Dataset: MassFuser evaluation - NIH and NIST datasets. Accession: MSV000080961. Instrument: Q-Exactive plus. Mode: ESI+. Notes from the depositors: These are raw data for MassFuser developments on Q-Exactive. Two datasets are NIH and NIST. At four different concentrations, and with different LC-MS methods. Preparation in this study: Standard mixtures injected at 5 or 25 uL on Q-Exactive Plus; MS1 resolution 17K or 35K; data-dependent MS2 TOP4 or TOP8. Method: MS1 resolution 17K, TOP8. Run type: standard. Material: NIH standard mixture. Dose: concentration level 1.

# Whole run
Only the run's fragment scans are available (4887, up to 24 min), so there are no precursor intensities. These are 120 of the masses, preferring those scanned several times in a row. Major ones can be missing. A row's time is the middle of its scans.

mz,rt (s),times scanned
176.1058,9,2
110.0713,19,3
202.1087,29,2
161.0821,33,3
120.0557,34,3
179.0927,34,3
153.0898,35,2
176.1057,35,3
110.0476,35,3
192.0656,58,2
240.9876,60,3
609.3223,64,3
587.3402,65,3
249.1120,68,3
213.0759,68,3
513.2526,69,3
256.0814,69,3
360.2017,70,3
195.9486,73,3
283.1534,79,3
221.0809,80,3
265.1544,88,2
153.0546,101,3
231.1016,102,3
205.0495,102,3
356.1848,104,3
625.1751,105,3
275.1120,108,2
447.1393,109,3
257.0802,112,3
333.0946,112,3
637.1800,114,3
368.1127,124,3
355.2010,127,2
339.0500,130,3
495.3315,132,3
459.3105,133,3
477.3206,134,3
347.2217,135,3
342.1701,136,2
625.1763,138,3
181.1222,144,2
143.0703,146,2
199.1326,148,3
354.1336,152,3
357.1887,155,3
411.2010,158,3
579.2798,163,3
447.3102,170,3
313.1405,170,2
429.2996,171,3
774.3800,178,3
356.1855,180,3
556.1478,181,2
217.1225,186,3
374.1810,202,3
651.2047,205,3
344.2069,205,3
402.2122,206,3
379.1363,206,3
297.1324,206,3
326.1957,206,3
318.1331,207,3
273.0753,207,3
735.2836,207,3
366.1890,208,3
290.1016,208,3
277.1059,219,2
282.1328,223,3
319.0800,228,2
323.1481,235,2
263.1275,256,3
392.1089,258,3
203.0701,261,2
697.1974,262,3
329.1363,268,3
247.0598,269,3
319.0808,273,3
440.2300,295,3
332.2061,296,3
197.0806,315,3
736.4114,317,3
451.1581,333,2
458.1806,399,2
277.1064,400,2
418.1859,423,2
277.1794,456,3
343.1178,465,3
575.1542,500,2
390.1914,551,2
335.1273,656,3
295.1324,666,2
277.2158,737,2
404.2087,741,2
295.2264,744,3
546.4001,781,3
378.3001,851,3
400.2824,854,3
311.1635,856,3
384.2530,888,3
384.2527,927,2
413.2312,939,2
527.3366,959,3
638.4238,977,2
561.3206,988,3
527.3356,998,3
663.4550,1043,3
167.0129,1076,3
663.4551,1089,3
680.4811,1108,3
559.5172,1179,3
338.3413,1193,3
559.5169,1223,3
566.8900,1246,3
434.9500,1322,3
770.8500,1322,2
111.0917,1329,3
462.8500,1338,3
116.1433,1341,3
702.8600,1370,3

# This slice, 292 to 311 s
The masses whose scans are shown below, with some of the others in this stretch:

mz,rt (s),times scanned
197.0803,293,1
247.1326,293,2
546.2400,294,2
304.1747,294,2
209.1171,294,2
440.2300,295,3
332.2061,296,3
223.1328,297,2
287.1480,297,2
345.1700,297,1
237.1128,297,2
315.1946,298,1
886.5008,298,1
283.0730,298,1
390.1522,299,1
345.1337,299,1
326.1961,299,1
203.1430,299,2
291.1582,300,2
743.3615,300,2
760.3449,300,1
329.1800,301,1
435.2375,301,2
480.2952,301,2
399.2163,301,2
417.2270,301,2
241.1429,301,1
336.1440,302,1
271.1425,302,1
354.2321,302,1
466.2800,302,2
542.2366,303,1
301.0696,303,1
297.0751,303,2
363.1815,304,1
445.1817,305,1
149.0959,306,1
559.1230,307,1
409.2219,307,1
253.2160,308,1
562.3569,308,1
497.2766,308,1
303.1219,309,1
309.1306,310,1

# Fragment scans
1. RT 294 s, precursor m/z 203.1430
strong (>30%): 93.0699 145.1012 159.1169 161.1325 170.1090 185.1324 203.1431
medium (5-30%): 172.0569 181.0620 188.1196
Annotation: Ion formula C14H19O+; adduct and structure open. Confidence 0.99.
Annotated peaks:
- 93.0699: C7H9+
- 145.1012: C11H13+ loss of C3H6O
- 159.1169: C12H15+ loss of C2H4O
- 161.1325: C12H17+ loss of C2H2O
- 170.1090: C13H14+•
- 185.1324: C14H17+ loss of H2O
- 188.1196: C13H16O+•
- 203.1431: C14H19O+ precursor

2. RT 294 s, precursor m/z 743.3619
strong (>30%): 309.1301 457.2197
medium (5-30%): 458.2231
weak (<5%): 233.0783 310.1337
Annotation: C38H56NaO13+; most likely C38H56O13 as [M+Na]+. No structure assigned. Confidence 0.86.
Annotated peaks:
- 309.1301: C14H22NaO6+

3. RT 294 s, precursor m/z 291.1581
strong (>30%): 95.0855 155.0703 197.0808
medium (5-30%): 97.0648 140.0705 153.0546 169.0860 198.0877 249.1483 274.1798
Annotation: C17H23O4+; most likely C17H22O4 as [M+H]+. No structure assigned. Confidence 0.80. Class: Pyrans.
Annotated peaks:
- 95.0855: C7H11+
- 97.0648: C6H9O+
- 153.0546: C8H9O3+
- 155.0703: C8H11O3+
- 169.0860: C9H13O3+
- 197.0808: C10H13O4+ loss of C7H10
- 198.0877: C10H14O4+•
- 249.1483: C15H21O3+ loss of C2H2O

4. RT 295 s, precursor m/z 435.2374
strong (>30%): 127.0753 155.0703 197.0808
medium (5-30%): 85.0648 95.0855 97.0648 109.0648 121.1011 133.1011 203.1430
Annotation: Likely Verrucosidinol, COc1c(C)c(C(C)(O)C(O)C(C)=CC(C)=CC2(C)OC(C)C3(C)OC23)oc(=O)c1C or a close isomer (C24H34O7, [M+H]+). Confidence 0.74. Class: Pyrans.
Annotated peaks:
- 85.0648: C5H9O+
- 95.0855: C7H11+
- 97.0648: C6H9O+
- 109.0648: C7H9O+
- 121.1011: C9H13+
- 127.0753: C7H11O2+
- 133.1011: C10H13+
- 155.0703: C8H11O3+
- 197.0808: C10H13O4+
- 203.1430: C14H19O+

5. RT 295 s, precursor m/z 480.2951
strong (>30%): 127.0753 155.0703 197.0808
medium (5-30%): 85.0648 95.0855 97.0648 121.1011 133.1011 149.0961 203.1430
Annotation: C26H42NO7+; most likely C26H38O7 as [M+NH4]+. No structure assigned. Confidence 0.98.
Annotated peaks:
- 85.0648: C5H9O+
- 95.0855: C7H11+
- 97.0648: C6H9O+
- 121.1011: C9H13+
- 127.0753: C7H11O2+
- 133.1011: C10H13+
- 149.0961: C10H13O+
- 155.0703: C8H11O3+
- 197.0808: C10H13O4+
- 203.1430: C14H19O+
Structure candidates for C26H38O7 [M+NH4]+, most likely first:
- COc1c(C)c(C(C)(O)C=C(C)C(O)C(C)=CC2(C)OC(C)C3(C)C(C)OC23)oc(=O)c1C (in silico) 0.11
- something else 0.89

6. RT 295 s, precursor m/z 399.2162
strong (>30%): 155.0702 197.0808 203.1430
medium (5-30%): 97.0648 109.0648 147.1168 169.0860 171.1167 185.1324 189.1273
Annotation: Elutes with scan 4, and the two masses fit one molecule, C24H34O7, as [M+H]+ there and [M+H-2H2O]+ here. That would make the ion C24H31O5+.
Annotated peaks:
- 97.0648: C6H9O+
- 109.0648: C7H9O+
- 147.1168: C11H15+
- 155.0702: C8H11O3+
- 169.0860: C9H13O3+
- 171.1167: C13H15+
- 185.1324: C14H17+
- 189.1273: C13H17O+
- 197.0808: C10H13O4+
- 203.1430: C14H19O+
Structure candidates, most likely first:
- Penicyrone B, COc1c(C)c(C(C)(O)C=C(C)C(O)C(C)=CC2(C)OC(C)C3(C)OC23)oc(=O)c1C as [M+H-2H2O]+ 0.22
- Verrucosidin, COc1c(C)c(C2(C)OC2C(C)=CC(C)=CC2(C)OC(C)C3(C)OC23)oc(=O)c1C as [M+H-H2O]+ 0.19
- Verrucosidinol, COc1c(C)c(C(C)(O)C(O)C(C)=CC(C)=CC2(C)OC(C)C3(C)OC23)oc(=O)c1C as [M+H-2H2O]+ 0.16
- something else 0.43

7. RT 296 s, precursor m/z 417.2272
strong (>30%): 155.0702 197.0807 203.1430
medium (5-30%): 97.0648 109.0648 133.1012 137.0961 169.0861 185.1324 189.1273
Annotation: Ion formula C24H33O6+; adduct and structure open. Confidence 1.00.
Annotated peaks:
- 97.0648: C6H9O+
- 109.0648: C7H9O+
- 133.1012: C10H13+
- 137.0961: C9H13O+
- 155.0702: C8H11O3+
- 169.0861: C9H13O3+
- 185.1324: C14H17+
- 189.1273: C13H17O+
- 197.0807: C10H13O4+
- 203.1430: C14H19O+

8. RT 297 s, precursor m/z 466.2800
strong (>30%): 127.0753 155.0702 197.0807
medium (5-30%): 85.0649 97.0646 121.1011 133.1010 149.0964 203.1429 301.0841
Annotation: C25H40NO7+; most likely C25H36O7 as [M+NH4]+. No structure assigned. Confidence 0.99.
Annotated peaks:
- 85.0649: C5H9O+
- 97.0646: C6H9O+
- 121.1011: C9H13+
- 127.0753: C7H11O2+
- 133.1010: C10H13+
- 149.0964: C10H13O+
- 155.0702: C8H11O3+
- 197.0807: C10H13O4+
- 203.1429: C14H19O+
Structure candidates for C25H36O7 [M+NH4]+, most likely first:
- Methyl penicyrone, COc1c(C)c(C(C)(O)C=C(C)C(OC)C(C)=CC2(C)OC(C)C3(C)OC23)oc(=O)c1C 0.43
- Methyl isoverrucosidinol, COc1c(C)c(C(C)(O)C(OC)C(C)=CC(C)=CC2(C)OC(C)C3(C)OC23)oc(=O)c1C 0.22
- something else 0.35

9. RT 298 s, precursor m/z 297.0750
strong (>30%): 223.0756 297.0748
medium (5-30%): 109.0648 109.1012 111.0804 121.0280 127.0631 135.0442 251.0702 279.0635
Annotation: Best ion formula, uncertain: C17H13O5+. This scan alone may not settle the call. Confidence 0.72.
Annotated peaks:
- 121.0280: C7H5O2+
- 135.0442: C8H7O2+
- 223.0756: C15H11O2+ loss of C2H2O3
- 251.0702: C16H11O3+ loss of CH2O2
- 297.0748: C17H13O5+ precursor

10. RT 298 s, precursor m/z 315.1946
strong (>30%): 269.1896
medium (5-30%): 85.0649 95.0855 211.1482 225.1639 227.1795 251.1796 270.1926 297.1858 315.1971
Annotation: Ion formula C20H27O3+; adduct and structure open. Confidence 0.99.
Annotated peaks:
- 85.0649: C5H9O+
- 95.0855: C7H11+
- 211.1482: C16H19+
- 225.1639: C17H21+ loss of C3H6O3
- 227.1795: C17H23+ loss of C3H4O3
- 251.1796: C19H23+ loss of CH2O2 + H2O
- 269.1896: C19H25O+ loss of CH2O2
- 297.1858: C20H25O2+ loss of H2O
- 315.1971: C20H27O3+ precursor

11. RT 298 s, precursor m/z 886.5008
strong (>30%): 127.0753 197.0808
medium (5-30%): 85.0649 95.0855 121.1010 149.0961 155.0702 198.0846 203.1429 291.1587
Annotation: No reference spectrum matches. Formula: undetermined. Low-mass fragments fit 121.1010 C9H13+, 95.0855 C7H11+, 85.0649 C5H9O+.

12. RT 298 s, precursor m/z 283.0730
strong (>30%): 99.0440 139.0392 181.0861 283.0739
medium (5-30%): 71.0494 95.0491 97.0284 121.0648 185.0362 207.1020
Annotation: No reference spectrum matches. Formula candidates: C14H16ClO4+, score 0.60. If right, neutral C14H15ClO4, [M+H]+. Under C14H16ClO4+: assigned ions: 207.1020 C12H15O3+, 185.0362 C9H10ClO2+, 181.0861 C10H13O3+, 139.0392 C7H7O3+, 121.0648 C8H9O+, 99.0440 C5H7O2+, 97.0284 C5H5O2+, 95.0491 C6H7O+, 71.0494 C4H7O+.

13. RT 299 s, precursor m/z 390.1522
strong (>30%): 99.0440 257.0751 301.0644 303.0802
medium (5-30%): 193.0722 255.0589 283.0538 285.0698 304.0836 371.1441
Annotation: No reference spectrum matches. Formula: undetermined.

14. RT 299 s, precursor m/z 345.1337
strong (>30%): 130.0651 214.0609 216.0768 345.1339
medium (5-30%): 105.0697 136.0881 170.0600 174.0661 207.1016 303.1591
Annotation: C20H17N4O2+; most likely C20H16N4O2 as [M+H]+. No structure assigned. Confidence 0.92.
Annotated peaks:
- 105.0697: C8H9+
- 130.0651: C9H8N+
- 170.0600: C11H8NO+
- 174.0661: C9H8N3O+
- 214.0609: C11H8N3O2+
- 216.0768: C11H10N3O2+
- 345.1339: C20H17N4O2+ precursor
Structure candidates for C20H16N4O2 [M+H]+, most likely first:
- Glyantrypine, O=C1NCc2nc3ccccc3c(=O)n2C1Cc1c[nH]c2ccccc12 0.26
- O=C1Cn2c(nc3ccccc3c2=O)C(Cc2c[nH]c3ccccc23)N1 0.06
- O=C1NCc2nc3ccccc3c(=O)n2C1Cc1cc2ccccc2[nH]1 0.04
- something else 0.64

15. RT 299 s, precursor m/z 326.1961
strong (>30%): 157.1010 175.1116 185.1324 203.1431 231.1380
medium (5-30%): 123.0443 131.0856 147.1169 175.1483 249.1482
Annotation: Ion formula C17H28NO5+; adduct and structure open. Confidence 1.00. Class: Prenol lipids.
Annotated peaks:
- 123.0443: C7H7O2+
- 131.0856: C10H11+
- 147.1169: C11H15+
- 157.1010: C12H13+
- 175.1116: C12H15O+
- 175.1483: C13H19+
- 185.1324: C14H17+
- 203.1431: C14H19O+
- 231.1380: C15H19O2+
- 249.1482: C15H21O3+ loss of C2H7NO2

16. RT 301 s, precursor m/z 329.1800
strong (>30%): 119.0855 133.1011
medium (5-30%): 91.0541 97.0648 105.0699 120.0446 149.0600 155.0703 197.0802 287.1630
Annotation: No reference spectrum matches. Formula candidates: C13H29O9+, score 0.33. Low-mass fragments fit 133.1011 C10H13+, 119.0855 C9H11+, 105.0699 C8H9+, 91.0541 C7H7+.

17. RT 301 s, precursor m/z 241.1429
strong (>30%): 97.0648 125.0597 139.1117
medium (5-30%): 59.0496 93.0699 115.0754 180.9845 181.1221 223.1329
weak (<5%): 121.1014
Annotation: Ion formula C13H21O4+; adduct and structure open. Confidence 0.97.
Annotated peaks:
- 59.0496: C3H7O+
- 93.0699: C7H9+
- 97.0648: C6H9O+
- 115.0754: C6H11O2+
- 121.1014: C9H13+
- 125.0597: C7H9O2+
- 139.1117: C9H15O+
- 181.1221: C11H17O2+ loss of C2H4O2
- 223.1329: C13H19O3+ loss of H2O

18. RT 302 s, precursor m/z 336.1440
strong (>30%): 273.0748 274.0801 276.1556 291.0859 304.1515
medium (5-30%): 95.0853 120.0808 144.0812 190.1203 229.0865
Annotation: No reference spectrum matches. Formula: undetermined. Losses from the precursor: C2H7N to 291.0859. Low-mass fragments fit 144.0812 C10H10N+, 120.0808 C8H10N+, 95.0853 C7H11+. Possible markers: 120.0808 (phenylalanine immonium).

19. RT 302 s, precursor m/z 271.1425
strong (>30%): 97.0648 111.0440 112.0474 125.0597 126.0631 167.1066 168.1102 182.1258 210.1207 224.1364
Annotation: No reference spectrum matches. Formula: undetermined.

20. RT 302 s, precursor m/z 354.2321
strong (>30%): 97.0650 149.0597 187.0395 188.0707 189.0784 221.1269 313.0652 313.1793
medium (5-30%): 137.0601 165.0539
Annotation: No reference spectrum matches. Formula: undetermined. Low-mass fragments fit 97.0650 C6H9O+.

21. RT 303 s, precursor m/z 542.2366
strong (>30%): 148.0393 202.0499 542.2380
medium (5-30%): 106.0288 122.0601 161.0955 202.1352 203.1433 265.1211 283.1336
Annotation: C29H36NO9+; most likely C29H35NO9 as [M+H]+. No structure assigned. Confidence 0.93. Class: Steroids and steroid derivatives.
Annotated peaks:
- 106.0288: C6H4NO+
- 122.0601: C7H8NO+
- 148.0393: C8H6NO2+
- 161.0955: C11H13O+
- 202.0499: C11H8NO3+
- 203.1433: C14H19O+
- 265.1211: C18H17O2+
- 283.1336: C18H19O3+
- 542.2380: C29H36NO9+ precursor
Structure candidates for C29H35NO9 [M+H]+, most likely first:
- 7-deacetylpyripyropene A, CC(=O)OCC1(C)C(OC(C)=O)CCC2(C)C1CC(O)C1(C)Oc3cc(-c4cccnc4)oc(=O)c3C(O)C21 0.27
- 1-deacetylpyripyropene A, CC(=O)OCC1(C)C(O)CCC2(C)C1CC(OC(C)=O)C1(C)Oc3cc(-c4cccnc4)oc(=O)c3C(O)C21 0.15
- 11-deacetyl pyripyropene A, CC(=O)OC1CCC2(C)C(CC(OC(C)=O)C3(C)Oc4cc(-c5cccnc5)oc(=O)c4C(O)C23)C1(C)CO 0.05
- something else 0.53

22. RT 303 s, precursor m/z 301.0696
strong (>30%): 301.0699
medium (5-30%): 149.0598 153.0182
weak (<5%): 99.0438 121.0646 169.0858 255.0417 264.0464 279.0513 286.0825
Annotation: Ion formula C16H13O6+; adduct and structure open. Confidence 0.95.
Annotated peaks:
- 99.0438: C5H7O2+
- 121.0646: C8H9O+
- 149.0598: C9H9O2+
- 153.0182: C7H5O4+
- 301.0699: C16H13O6+ precursor

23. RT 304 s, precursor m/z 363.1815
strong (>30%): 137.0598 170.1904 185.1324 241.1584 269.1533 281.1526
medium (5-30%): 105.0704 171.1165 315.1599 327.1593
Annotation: Ion formula C20H27O6+; adduct and structure open. Confidence 0.99.
Annotated peaks:
- 105.0704: C8H9+
- 137.0598: C8H9O2+
- 171.1165: C13H15+
- 185.1324: C14H17+
- 241.1584: C17H21O+
- 269.1533: C18H21O2+ loss of C2H6O4
- 281.1526: C19H21O2+
- 315.1599: C19H23O4+ loss of CH4O2
- 327.1593: C20H23O4+ loss of 2 H2O

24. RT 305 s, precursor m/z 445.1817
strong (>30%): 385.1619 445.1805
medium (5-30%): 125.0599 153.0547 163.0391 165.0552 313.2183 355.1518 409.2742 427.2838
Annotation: Best ion formula, uncertain: C22H30NaO8+. Confidence 0.76.
Annotated peaks:
- 125.0599: C7H9O2+
- 153.0547: C8H9O3+
- 163.0391: C9H7O3+
- 165.0552: C9H9O3+
- 355.1518: C19H24NaO5+ loss of C3H6O3
- 385.1619: C20H26NaO6+ loss of C2H4O2
- 445.1805: C22H30NaO8+ precursor

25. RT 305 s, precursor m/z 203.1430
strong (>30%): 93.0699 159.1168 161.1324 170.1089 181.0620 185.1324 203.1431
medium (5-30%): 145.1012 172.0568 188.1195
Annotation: Ion formula C14H19O+; adduct and structure open. Confidence 0.99.
Annotated peaks:
- 93.0699: C7H9+
- 145.1012: C11H13+ loss of C3H6O
- 159.1168: C12H15+ loss of C2H4O
- 161.1324: C12H17+ loss of C2H2O
- 170.1089: C13H14+•
- 185.1324: C14H17+ loss of H2O
- 188.1195: C13H16O+•
- 203.1431: C14H19O+ precursor

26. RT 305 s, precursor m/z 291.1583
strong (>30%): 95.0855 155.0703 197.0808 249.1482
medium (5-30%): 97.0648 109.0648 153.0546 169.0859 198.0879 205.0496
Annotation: Ion formula C17H23O4+; adduct and structure open. Confidence 0.94. Class: Pyrans.
Annotated peaks:
- 95.0855: C7H11+
- 97.0648: C6H9O+
- 109.0648: C7H9O+
- 153.0546: C8H9O3+
- 155.0703: C8H11O3+
- 169.0859: C9H13O3+
- 197.0808: C10H13O4+ loss of C7H10
- 198.0879: C10H14O4+•
- 205.0496: C11H9O4+ loss of C6H14
- 249.1482: C15H21O3+ loss of C2H2O

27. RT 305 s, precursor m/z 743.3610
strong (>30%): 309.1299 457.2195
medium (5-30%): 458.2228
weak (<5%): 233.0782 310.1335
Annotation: C38H56NaO13+; most likely C38H56O13 as [M+Na]+. No structure assigned. Confidence 0.86.
Annotated peaks:
- 309.1299: C14H22NaO6+

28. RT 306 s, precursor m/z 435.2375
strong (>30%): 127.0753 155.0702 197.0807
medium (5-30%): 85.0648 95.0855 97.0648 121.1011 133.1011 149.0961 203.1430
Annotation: Likely Verrucosidinol, COc1c(C)c(C(C)(O)C(O)C(C)=CC(C)=CC2(C)OC(C)C3(C)OC23)oc(=O)c1C or a close isomer (C24H34O7, [M+H]+). Confidence 0.74.
Annotated peaks:
- 85.0648: C5H9O+
- 95.0855: C7H11+
- 97.0648: C6H9O+
- 121.1011: C9H13+
- 127.0753: C7H11O2+
- 133.1011: C10H13+
- 149.0961: C10H13O+
- 155.0702: C8H11O3+
- 197.0807: C10H13O4+
- 203.1430: C14H19O+

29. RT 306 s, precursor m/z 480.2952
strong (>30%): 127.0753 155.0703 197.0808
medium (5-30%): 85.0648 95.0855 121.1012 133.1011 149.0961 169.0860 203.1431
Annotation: C26H42NO7+; most likely C26H38O7 as [M+NH4]+. No structure assigned. Confidence 0.98.
Annotated peaks:
- 85.0648: C5H9O+
- 95.0855: C7H11+
- 121.1012: C9H13+
- 127.0753: C7H11O2+
- 133.1011: C10H13+
- 149.0961: C10H13O+
- 155.0703: C8H11O3+
- 169.0860: C9H13O3+
- 197.0808: C10H13O4+
- 203.1431: C14H19O+
Structure candidates for C26H38O7 [M+NH4]+, most likely first:
- COc1c(C)c(C(C)(O)C=C(C)C(O)C(C)=CC2(C)OC(C)C3(C)C(C)OC23)oc(=O)c1C (in silico) 0.11
- something else 0.89

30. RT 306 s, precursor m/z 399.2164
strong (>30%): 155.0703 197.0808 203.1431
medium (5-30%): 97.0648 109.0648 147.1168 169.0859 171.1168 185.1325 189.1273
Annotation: Elutes with scan 4, and the two masses fit one molecule, C24H34O7, as [M+H]+ there and [M+H-2H2O]+ here. The ion is then C24H31O5+.
Annotated peaks:
- 97.0648: C6H9O+
- 109.0648: C7H9O+
- 147.1168: C11H15+
- 155.0703: C8H11O3+
- 169.0859: C9H13O3+
- 171.1168: C13H15+
- 185.1325: C14H17+
- 189.1273: C13H17O+
- 197.0808: C10H13O4+
- 203.1431: C14H19O+
Structure candidates, most likely first:
- Penicyrone B, COc1c(C)c(C(C)(O)C=C(C)C(O)C(C)=CC2(C)OC(C)C3(C)OC23)oc(=O)c1C as [M+H-2H2O]+ 0.22
- Verrucosidin, COc1c(C)c(C2(C)OC2C(C)=CC(C)=CC2(C)OC(C)C3(C)OC23)oc(=O)c1C as [M+H-H2O]+ 0.19
- Verrucosidinol, COc1c(C)c(C(C)(O)C(O)C(C)=CC(C)=CC2(C)OC(C)C3(C)OC23)oc(=O)c1C as [M+H-2H2O]+ 0.16
- something else 0.43

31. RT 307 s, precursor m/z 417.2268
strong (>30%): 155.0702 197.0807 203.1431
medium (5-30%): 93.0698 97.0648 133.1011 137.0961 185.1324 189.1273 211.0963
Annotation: Ion formula C24H33O6+; adduct and structure open. Confidence 1.00.
Annotated peaks:
- 93.0698: C7H9+
- 97.0648: C6H9O+
- 133.1011: C10H13+
- 137.0961: C9H13O+
- 155.0702: C8H11O3+
- 185.1324: C14H17+
- 189.1273: C13H17O+
- 197.0807: C10H13O4+
- 203.1431: C14H19O+
- 211.0963: C11H15O4+

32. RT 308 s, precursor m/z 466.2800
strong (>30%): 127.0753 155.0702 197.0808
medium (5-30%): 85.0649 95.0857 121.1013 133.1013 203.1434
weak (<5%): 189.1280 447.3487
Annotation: C25H40NO7+; most likely C25H36O7 as [M+NH4]+. No structure assigned. Confidence 0.98. Class: Pyrans.
Annotated peaks:
- 85.0649: C5H9O+
- 95.0857: C7H11+
- 121.1013: C9H13+
- 127.0753: C7H11O2+
- 133.1013: C10H13+
- 155.0702: C8H11O3+
- 189.1280: C13H17O+
- 197.0808: C10H13O4+
- 203.1434: C14H19O+
Structure candidates for C25H36O7 [M+NH4]+, most likely first:
- Methyl penicyrone, COc1c(C)c(C(C)(O)C=C(C)C(OC)C(C)=CC2(C)OC(C)C3(C)OC23)oc(=O)c1C 0.43
- Methyl isoverrucosidinol, COc1c(C)c(C(C)(O)C(OC)C(C)=CC(C)=CC2(C)OC(C)C3(C)OC23)oc(=O)c1C 0.22
- something else 0.35

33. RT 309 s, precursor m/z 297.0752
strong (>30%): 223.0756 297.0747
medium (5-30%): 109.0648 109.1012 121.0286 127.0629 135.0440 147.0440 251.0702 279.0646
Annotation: C17H13O5+; most likely C17H12O5 as [M+H]+. No structure assigned. Confidence 0.71.
Annotated peaks:
- 121.0286: C7H5O2+
- 135.0440: C8H7O2+
- 147.0440: C9H7O2+
- 223.0756: C15H11O2+ loss of C2H2O3
- 251.0702: C16H11O3+ loss of CH2O2
- 279.0646: C17H11O4+ loss of H2O
- 297.0747: C17H13O5+ precursor

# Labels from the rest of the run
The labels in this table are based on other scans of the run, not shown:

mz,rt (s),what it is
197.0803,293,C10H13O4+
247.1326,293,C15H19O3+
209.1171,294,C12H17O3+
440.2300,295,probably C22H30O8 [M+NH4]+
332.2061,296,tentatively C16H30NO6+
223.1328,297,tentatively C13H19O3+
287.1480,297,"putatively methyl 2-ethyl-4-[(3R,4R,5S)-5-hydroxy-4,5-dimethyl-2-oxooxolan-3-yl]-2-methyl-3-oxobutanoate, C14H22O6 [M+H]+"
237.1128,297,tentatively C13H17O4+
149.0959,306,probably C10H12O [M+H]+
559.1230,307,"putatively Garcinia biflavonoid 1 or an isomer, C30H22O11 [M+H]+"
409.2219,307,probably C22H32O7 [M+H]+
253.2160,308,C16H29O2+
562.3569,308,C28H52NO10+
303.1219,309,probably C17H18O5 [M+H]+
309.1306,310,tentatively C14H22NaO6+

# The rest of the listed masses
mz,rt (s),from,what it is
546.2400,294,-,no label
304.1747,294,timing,probably [M+NH4]+ of the molecule that gives 287.1480 (C14H22O6)
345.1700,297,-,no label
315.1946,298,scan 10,C20H27O3+
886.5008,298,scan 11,no label
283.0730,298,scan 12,no label
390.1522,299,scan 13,no label
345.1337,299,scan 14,probably C20H16N4O2 [M+H]+
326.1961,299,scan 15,C17H28NO5+
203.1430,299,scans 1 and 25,C14H19O+
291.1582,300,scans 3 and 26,probably C17H22O4 [M+H]+
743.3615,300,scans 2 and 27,probably C38H56O13 [M+Na]+
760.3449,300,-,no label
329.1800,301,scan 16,no label
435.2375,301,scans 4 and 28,"likely Verrucosidinol or an isomer, C24H34O7 [M+H]+"
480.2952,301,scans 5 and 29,probably C26H38O7 [M+NH4]+
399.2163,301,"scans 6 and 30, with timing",probably [M+H-2H2O]+ of the molecule that gives 435.2375 (likely Verrucosidinol or an isomer)
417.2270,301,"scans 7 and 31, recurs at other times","C24H33O6+ (perhaps background, or a peak's tail)"
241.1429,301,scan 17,C13H21O4+
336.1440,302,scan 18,no label
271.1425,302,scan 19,no label
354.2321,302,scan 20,no label
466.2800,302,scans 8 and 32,probably C25H36O7 [M+NH4]+
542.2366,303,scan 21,probably C29H35NO9 [M+H]+
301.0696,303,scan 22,C16H13O6+
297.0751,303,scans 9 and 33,probably C17H12O5 [M+H]+
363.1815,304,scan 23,C20H27O6+
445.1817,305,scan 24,tentatively C22H30NaO8+
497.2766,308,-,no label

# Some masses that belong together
- At 297 s, 2 masses probably come from one molecule, putatively methyl 2-ethyl-4-[(3R,4R,5S)-5-hydroxy-4,5-dimethyl-2-oxooxolan-3-yl]-2-methyl-3-oxobutanoate (C14H22O6): 287.1480 [M+H]+ and 304.1747 [M+NH4]+.
- At 301 s, 2 masses probably come from one molecule, likely Verrucosidinol or an isomer (C24H34O7): 435.2375 [M+H]+ and 399.2163 [M+H-2H2O]+.